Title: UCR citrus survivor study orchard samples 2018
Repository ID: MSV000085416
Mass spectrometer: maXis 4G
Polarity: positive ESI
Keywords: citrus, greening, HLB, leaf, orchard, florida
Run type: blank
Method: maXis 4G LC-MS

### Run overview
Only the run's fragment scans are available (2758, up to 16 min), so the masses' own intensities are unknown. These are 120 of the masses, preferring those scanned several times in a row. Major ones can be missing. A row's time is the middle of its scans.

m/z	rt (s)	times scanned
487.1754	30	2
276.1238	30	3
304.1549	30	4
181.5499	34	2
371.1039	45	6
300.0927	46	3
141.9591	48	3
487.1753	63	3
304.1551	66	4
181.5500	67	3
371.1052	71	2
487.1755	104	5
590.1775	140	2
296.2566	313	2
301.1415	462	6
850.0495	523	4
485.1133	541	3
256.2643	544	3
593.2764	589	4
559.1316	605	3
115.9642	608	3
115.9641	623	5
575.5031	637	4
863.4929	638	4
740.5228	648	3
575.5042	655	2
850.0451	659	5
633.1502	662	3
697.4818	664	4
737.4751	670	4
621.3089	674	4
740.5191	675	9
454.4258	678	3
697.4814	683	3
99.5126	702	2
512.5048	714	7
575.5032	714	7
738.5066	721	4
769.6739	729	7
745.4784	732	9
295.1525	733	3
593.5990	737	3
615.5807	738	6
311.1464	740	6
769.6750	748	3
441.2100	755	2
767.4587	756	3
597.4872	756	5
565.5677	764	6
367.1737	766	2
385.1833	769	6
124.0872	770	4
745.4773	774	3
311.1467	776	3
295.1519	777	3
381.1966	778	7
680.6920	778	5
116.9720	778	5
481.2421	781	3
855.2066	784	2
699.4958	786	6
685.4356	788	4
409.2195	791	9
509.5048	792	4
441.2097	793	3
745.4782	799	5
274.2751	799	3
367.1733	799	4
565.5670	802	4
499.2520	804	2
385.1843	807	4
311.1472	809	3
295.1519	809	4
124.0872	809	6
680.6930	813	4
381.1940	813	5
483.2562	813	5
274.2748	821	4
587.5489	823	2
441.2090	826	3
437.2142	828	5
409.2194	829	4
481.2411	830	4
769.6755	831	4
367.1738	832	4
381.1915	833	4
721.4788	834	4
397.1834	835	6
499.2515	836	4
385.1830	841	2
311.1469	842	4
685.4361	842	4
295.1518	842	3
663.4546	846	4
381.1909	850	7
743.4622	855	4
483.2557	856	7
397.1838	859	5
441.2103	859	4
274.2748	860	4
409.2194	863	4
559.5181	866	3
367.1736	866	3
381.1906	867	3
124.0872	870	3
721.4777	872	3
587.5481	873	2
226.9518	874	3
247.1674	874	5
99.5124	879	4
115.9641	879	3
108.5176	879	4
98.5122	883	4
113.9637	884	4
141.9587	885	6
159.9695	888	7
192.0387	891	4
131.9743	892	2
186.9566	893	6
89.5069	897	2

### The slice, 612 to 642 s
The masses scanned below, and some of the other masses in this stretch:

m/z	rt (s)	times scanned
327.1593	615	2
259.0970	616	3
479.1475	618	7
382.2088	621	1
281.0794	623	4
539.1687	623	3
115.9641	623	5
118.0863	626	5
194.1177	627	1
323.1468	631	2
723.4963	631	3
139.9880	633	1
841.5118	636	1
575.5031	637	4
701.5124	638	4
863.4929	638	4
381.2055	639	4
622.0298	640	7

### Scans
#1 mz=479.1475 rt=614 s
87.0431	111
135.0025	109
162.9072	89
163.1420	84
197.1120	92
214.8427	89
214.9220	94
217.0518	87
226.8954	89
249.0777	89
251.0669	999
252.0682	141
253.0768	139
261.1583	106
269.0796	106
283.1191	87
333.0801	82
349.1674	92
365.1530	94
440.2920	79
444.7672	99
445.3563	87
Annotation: Ion formula C28H24NaO6+; adduct and structure open. A better scan would help confirm this. (p = 0.93).
Peak assignments: 251.0669 C14H12NaO3+; 87.0431 C4H7O2+

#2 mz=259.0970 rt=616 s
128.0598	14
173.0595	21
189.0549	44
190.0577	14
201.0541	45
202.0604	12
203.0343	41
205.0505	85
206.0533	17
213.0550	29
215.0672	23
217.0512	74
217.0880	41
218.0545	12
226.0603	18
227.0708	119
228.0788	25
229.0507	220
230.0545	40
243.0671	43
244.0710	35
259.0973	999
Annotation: Precursor loses CH4O to 227.0708, C2H6O to 213.0550, C4H8 to 203.0343. Formula: undetermined. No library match.

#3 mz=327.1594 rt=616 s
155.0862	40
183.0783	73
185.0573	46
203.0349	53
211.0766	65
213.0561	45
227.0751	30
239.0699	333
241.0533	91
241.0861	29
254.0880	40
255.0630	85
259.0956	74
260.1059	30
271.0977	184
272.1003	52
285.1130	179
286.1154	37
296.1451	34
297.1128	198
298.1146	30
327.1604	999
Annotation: Ion C20H23O4+, likely [M+H]+ of C20H22O4; structure open. A better scan would help confirm this. (p = 0.76).
Peak assignments: 327.1604 C20H23O4+ (precursor); 297.1128 C18H17O4+ loss of C2H6; 285.1130 C17H17O4+ loss of C3H6; 271.0977 C16H15O4+ loss of C4H8; 259.0956 C15H15O4+ loss of C5H8; 241.0861 C15H13O3+ loss of C5H10O; 239.0699 C15H11O3+ loss of C5H12O; 155.0862 C12H11+
Candidates for C20H22O4 [M+H]+, with the chance of each: 6% Dehydrodieugenol, C=CCc1cc(OC)c(O)c(-c2cc(CC=C)cc(OC)c2O)c1; 5% CC=CCc1c(C=Cc2ccc(O)c(OC)c2)cc(O)cc1OC; 4% Dentatin, C=CC(C)(C)c1c2c(c(OC)c3ccc(=O)oc13)C=CC(C)(C)O2; 85% none of these

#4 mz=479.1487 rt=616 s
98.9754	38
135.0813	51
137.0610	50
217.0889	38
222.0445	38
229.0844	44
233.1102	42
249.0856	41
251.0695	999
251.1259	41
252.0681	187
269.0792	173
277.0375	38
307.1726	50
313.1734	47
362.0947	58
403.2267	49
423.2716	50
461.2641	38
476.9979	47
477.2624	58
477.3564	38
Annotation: Ion formula probably C28H24NaO6+. A better scan would help confirm this. (p = 0.76).
Peak assignments: 251.0695 C16H11O3+; 229.0844 C12H14NaO3+; 135.0813 C9H11O+

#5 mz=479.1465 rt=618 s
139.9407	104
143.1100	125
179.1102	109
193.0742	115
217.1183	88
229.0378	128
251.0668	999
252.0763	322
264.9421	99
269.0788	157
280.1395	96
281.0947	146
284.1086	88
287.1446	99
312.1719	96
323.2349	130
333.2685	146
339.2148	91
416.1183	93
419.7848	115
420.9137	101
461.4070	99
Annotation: Ion formula C28H24NaO6+; adduct and structure open. A better scan would help confirm this. (p = 0.97).
Peak assignments: 269.0788 C14H14NaO4+; 252.0763 C14H13NaO3+•; 251.0668 C14H12NaO3+

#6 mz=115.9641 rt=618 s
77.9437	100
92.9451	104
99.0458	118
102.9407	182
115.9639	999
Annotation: Reads as inorganic or metal-containing ion. (p = 0.65)

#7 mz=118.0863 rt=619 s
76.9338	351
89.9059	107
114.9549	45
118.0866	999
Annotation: Ion formula probably C5H12NO2+.

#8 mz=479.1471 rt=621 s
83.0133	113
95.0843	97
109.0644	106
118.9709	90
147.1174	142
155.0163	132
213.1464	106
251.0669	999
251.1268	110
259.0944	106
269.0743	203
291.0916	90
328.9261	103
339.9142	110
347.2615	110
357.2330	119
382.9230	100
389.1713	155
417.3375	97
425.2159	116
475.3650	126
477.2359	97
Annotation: Ion formula C28H24NaO6+; adduct and structure open. A better scan would help confirm this. (p = 0.97).
Peak assignments: 259.0944 C13H16NaO4+; 251.0669 C14H12NaO3+; 147.1174 C11H15+; 109.0644 C7H9O+; 83.0133 C4H3O2+

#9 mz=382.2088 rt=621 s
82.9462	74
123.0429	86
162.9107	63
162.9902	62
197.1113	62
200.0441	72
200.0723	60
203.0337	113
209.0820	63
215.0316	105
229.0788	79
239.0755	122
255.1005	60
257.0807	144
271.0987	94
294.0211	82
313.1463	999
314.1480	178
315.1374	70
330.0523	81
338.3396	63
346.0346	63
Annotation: Ion formula probably C24H29O4+. The selected precursor is its M+1 isotope peak.

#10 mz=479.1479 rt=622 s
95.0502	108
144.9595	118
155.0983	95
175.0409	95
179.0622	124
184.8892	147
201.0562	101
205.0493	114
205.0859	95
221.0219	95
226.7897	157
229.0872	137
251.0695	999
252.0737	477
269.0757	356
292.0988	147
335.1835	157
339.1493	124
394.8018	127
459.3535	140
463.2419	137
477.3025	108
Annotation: Ion formula C28H24NaO6+; adduct and structure open. A better scan would help confirm this.

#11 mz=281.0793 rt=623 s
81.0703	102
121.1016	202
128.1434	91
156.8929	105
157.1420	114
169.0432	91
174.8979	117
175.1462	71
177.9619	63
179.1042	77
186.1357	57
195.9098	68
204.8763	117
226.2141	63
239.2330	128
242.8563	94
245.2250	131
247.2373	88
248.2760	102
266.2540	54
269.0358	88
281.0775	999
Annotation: Ion formula probably C15H14NaO4+. A better scan would help confirm this.

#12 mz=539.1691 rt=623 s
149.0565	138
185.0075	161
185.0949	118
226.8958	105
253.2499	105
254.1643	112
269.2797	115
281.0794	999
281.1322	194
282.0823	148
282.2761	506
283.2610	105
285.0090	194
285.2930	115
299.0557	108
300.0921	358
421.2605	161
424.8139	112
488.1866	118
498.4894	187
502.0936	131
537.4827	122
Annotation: Ion formula C30H28NaO8+; adduct and structure open. A better scan would help confirm this.

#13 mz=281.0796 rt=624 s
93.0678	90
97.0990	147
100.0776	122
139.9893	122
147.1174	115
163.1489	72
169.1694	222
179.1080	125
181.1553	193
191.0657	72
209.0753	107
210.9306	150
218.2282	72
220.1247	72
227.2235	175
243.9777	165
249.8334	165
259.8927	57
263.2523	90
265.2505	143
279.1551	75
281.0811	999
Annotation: Formula: undetermined. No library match.

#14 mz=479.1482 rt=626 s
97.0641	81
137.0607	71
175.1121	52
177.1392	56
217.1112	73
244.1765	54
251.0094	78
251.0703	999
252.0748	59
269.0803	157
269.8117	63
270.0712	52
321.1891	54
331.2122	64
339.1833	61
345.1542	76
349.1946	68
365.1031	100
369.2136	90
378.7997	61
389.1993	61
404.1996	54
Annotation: Ion formula C28H24NaO6+; adduct and structure open. A better scan would help confirm this. (p = 0.91).
Peak assignments: 365.1031 C21H17O6+; 269.0803 C16H13O4+; 251.0703 C16H11O3+; 175.1121 C12H15O+; 97.0641 C6H9O+

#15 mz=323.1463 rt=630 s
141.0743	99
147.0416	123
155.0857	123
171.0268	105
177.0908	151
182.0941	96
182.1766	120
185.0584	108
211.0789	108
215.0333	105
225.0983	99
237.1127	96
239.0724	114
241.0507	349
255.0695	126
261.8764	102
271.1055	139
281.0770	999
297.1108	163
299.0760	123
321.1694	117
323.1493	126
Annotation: Fragments with one fitting formula: 155.0857 C12H11+. Formula: undetermined. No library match.

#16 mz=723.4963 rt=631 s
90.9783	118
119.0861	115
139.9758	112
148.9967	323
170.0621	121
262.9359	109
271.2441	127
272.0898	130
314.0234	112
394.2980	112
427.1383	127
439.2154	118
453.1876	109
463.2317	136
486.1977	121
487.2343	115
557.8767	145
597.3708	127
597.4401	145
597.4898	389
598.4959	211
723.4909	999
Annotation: Ion formula C41H72O8P+; adduct and structure open. A better scan would help confirm this.

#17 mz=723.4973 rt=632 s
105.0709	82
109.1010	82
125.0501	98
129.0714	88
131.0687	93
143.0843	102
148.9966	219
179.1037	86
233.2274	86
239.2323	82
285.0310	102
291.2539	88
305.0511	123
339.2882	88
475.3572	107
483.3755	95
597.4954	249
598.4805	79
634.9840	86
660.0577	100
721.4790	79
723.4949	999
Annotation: Ion formula C41H72O8P+; adduct and structure open. A better scan would help confirm this.

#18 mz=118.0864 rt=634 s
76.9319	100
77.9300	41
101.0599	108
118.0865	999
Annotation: Ion formula C5H12NO2+; adduct and structure open.

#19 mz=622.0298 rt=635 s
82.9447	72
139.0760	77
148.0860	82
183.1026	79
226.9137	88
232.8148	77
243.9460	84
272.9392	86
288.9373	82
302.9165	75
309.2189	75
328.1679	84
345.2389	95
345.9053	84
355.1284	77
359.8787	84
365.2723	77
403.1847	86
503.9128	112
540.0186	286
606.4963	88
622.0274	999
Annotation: Fragments with one fitting formula: 148.0860 C8H10N3+, 139.0760 C8H11O2+. Formula: undetermined. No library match.

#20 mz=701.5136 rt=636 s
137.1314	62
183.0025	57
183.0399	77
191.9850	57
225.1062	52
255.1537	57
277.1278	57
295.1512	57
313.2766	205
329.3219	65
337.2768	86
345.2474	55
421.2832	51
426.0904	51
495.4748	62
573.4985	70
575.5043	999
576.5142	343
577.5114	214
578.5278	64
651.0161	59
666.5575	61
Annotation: [M+H]+ of C39H73O8P; a weak lead is 1-palmitoyl-2-linoleoyl-glycero-3-phosphoethanol, CCCCCC=CCC=CCCCCCCCC(=O)OC(COC(=O)CCCCCCCCCCCCCCC)COP(=O)(O)OCC or something close to it. A better scan would help confirm this. (p = 0.69).
Peak assignments: 575.5043 C37H67O4+; 573.4985 C34H70O4P+; 495.4748 C32H63O3+; 137.1314 C10H17+
Candidates for C39H73O8P [M+H]+, with the chance of each: 12% 1-palmitoyl-2-linoleoyl-glycero-3-phosphoethanol, CCCCCC=CCC=CCCCCCCCC(=O)OC(COC(=O)CCCCCCCCCCCCCCC)COP(=O)(O)OCC; 6% CCCC=CCCCCCCCC(=O)OCC(COP(=O)(O)OCC)OC(=O)CCCCCCCCCC=CCCCCCCCCC; 4% CCCC=CCC=CCCCCCCCC(=O)OC(COC(=O)CCCCCCCCCCCCCCCCC)COP(=O)(O)OCC; 4% CCCCCCCC=CCCCCCCCC(=O)OCC(COP(=O)(O)OCC)OC(=O)CCCCCCCC=CCCCCCCC; 4% CCCCCCC=CCC=CCCCCCCCC(=O)OC(COC(=O)CCCCCCCCCCCCCC)COP(=O)(O)OCC; 70% none of these

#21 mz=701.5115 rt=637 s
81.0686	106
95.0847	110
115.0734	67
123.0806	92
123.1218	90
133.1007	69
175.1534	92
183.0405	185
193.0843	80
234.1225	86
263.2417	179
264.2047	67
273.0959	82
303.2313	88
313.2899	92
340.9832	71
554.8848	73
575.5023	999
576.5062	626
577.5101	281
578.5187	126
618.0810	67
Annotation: Ion C39H74O8P+, likely [M+H]+ of C39H73O8P; structure open. (p = 0.80).
Peak assignments: 575.5023 C37H67O4+; 313.2899 C23H37+; 303.2313 C20H31O2+; 133.1007 C10H13+; 123.0806 C8H11O+; 95.0847 C7H11+
Candidates for C39H73O8P [M+H]+, with the chance of each: 20% 1-palmitoyl-2-linoleoyl-glycero-3-phosphoethanol, CCCCCC=CCC=CCCCCCCCC(=O)OC(COC(=O)CCCCCCCCCCCCCCC)COP(=O)(O)OCC; 6% CCCCCCC=CCC=CCCCCCCCC(=O)OC(COC(=O)CCCCCCCCCCCCCC)COP(=O)(O)OCC; 5% CCCCCC=CCC=CCCCCCCCCCC(=O)OC(COC(=O)CCCCCCCCCCCCC)COP(=O)(O)OCC; 5% CCCCCC=CCC=CCCCCCCCCCCCC(=O)OC(COC(=O)CCCCCCCCCCC)COP(=O)(O)OCC; 5% CCCCCCCC=CCCCCCCCC(=O)OCC(COP(=O)(O)OCC)OC(=O)CCCCCCCC=CCCCCCCC; 59% none of these

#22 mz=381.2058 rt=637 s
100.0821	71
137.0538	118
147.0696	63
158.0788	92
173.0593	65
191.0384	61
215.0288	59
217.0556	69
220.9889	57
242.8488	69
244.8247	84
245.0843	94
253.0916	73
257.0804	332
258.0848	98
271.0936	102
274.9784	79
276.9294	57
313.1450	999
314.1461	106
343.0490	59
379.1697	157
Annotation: Ion formula probably C24H29O4+. A better scan would help confirm this.

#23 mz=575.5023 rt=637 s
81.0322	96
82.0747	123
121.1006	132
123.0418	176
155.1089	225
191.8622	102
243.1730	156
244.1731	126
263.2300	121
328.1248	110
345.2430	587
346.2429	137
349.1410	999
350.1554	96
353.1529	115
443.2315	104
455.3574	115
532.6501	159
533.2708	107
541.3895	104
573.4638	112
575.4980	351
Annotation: Fragments with one fitting formula: 121.1006 C9H13+. Formula: undetermined. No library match.

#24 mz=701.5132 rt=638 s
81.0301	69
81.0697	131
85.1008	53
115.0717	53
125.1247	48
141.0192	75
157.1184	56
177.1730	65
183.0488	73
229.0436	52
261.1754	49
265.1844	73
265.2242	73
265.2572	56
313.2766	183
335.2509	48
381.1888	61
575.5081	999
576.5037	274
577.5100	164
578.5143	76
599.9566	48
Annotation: Ion formula probably C39H74O8P+. A better scan would help confirm this.

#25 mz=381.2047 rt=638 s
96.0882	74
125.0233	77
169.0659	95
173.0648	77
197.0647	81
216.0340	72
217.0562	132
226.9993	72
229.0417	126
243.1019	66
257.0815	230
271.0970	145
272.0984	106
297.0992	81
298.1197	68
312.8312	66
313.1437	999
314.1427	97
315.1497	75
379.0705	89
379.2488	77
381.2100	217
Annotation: Ion formula probably C24H29O4+. A better scan would help confirm this. (p = 0.79).
Peak assignments: 381.2100 C24H29O4+ (precursor); 313.1437 C19H21O4+ loss of C5H8; 271.0970 C16H15O4+; 257.0815 C15H13O4+; 243.1019 C15H15O3+; 125.0233 C6H5O3+

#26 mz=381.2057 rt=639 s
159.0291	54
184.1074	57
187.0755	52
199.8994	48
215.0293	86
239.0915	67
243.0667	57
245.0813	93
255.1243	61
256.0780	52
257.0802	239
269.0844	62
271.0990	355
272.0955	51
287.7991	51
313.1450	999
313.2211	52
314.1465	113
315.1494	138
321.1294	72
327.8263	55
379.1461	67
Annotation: Ion formula probably C24H29O4+. A better scan would help confirm this. (p = 0.79).
Peak assignments: 313.1450 C19H21O4+ loss of C5H8; 257.0802 C15H13O4+; 245.0813 C14H13O4+; 187.0755 C12H11O2+

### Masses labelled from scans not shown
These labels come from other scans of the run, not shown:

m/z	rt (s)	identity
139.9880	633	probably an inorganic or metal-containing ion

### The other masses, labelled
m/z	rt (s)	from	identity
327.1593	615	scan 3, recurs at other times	probably C20H22O4 [M+H]+ (perhaps background, or a peak's tail)
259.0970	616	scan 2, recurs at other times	not assigned (perhaps background, or a peak's tail)
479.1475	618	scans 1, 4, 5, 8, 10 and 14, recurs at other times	probably C28H24NaO6+ (perhaps background, or a peak's tail)
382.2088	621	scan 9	perhaps an isotope peak of C24H29O4+
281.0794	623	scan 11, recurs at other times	tentatively C15H14NaO4+ (perhaps background, or a peak's tail)
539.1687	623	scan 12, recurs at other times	probably C30H28NaO8+ (perhaps background, or a peak's tail)
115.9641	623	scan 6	probably an inorganic or metal-containing ion
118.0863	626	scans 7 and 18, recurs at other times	tentatively C5H12NO2+ (perhaps background, or a peak's tail)
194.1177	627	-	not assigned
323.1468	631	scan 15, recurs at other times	not assigned (perhaps background, or a peak's tail)
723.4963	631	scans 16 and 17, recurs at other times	probably C41H72O8P+ (perhaps background, or a peak's tail)
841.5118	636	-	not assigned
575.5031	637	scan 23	not assigned
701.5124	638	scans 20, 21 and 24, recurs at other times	tentatively 1-palmitoyl-2-linoleoyl-glycero-3-phosphoethanol or an isomer, C39H73O8P [M+H]+ (perhaps background, or a peak's tail)
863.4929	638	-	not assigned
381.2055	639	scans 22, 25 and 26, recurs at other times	tentatively C24H29O4+ (perhaps background, or a peak's tail)
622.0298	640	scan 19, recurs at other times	not assigned (perhaps background, or a peak's tail)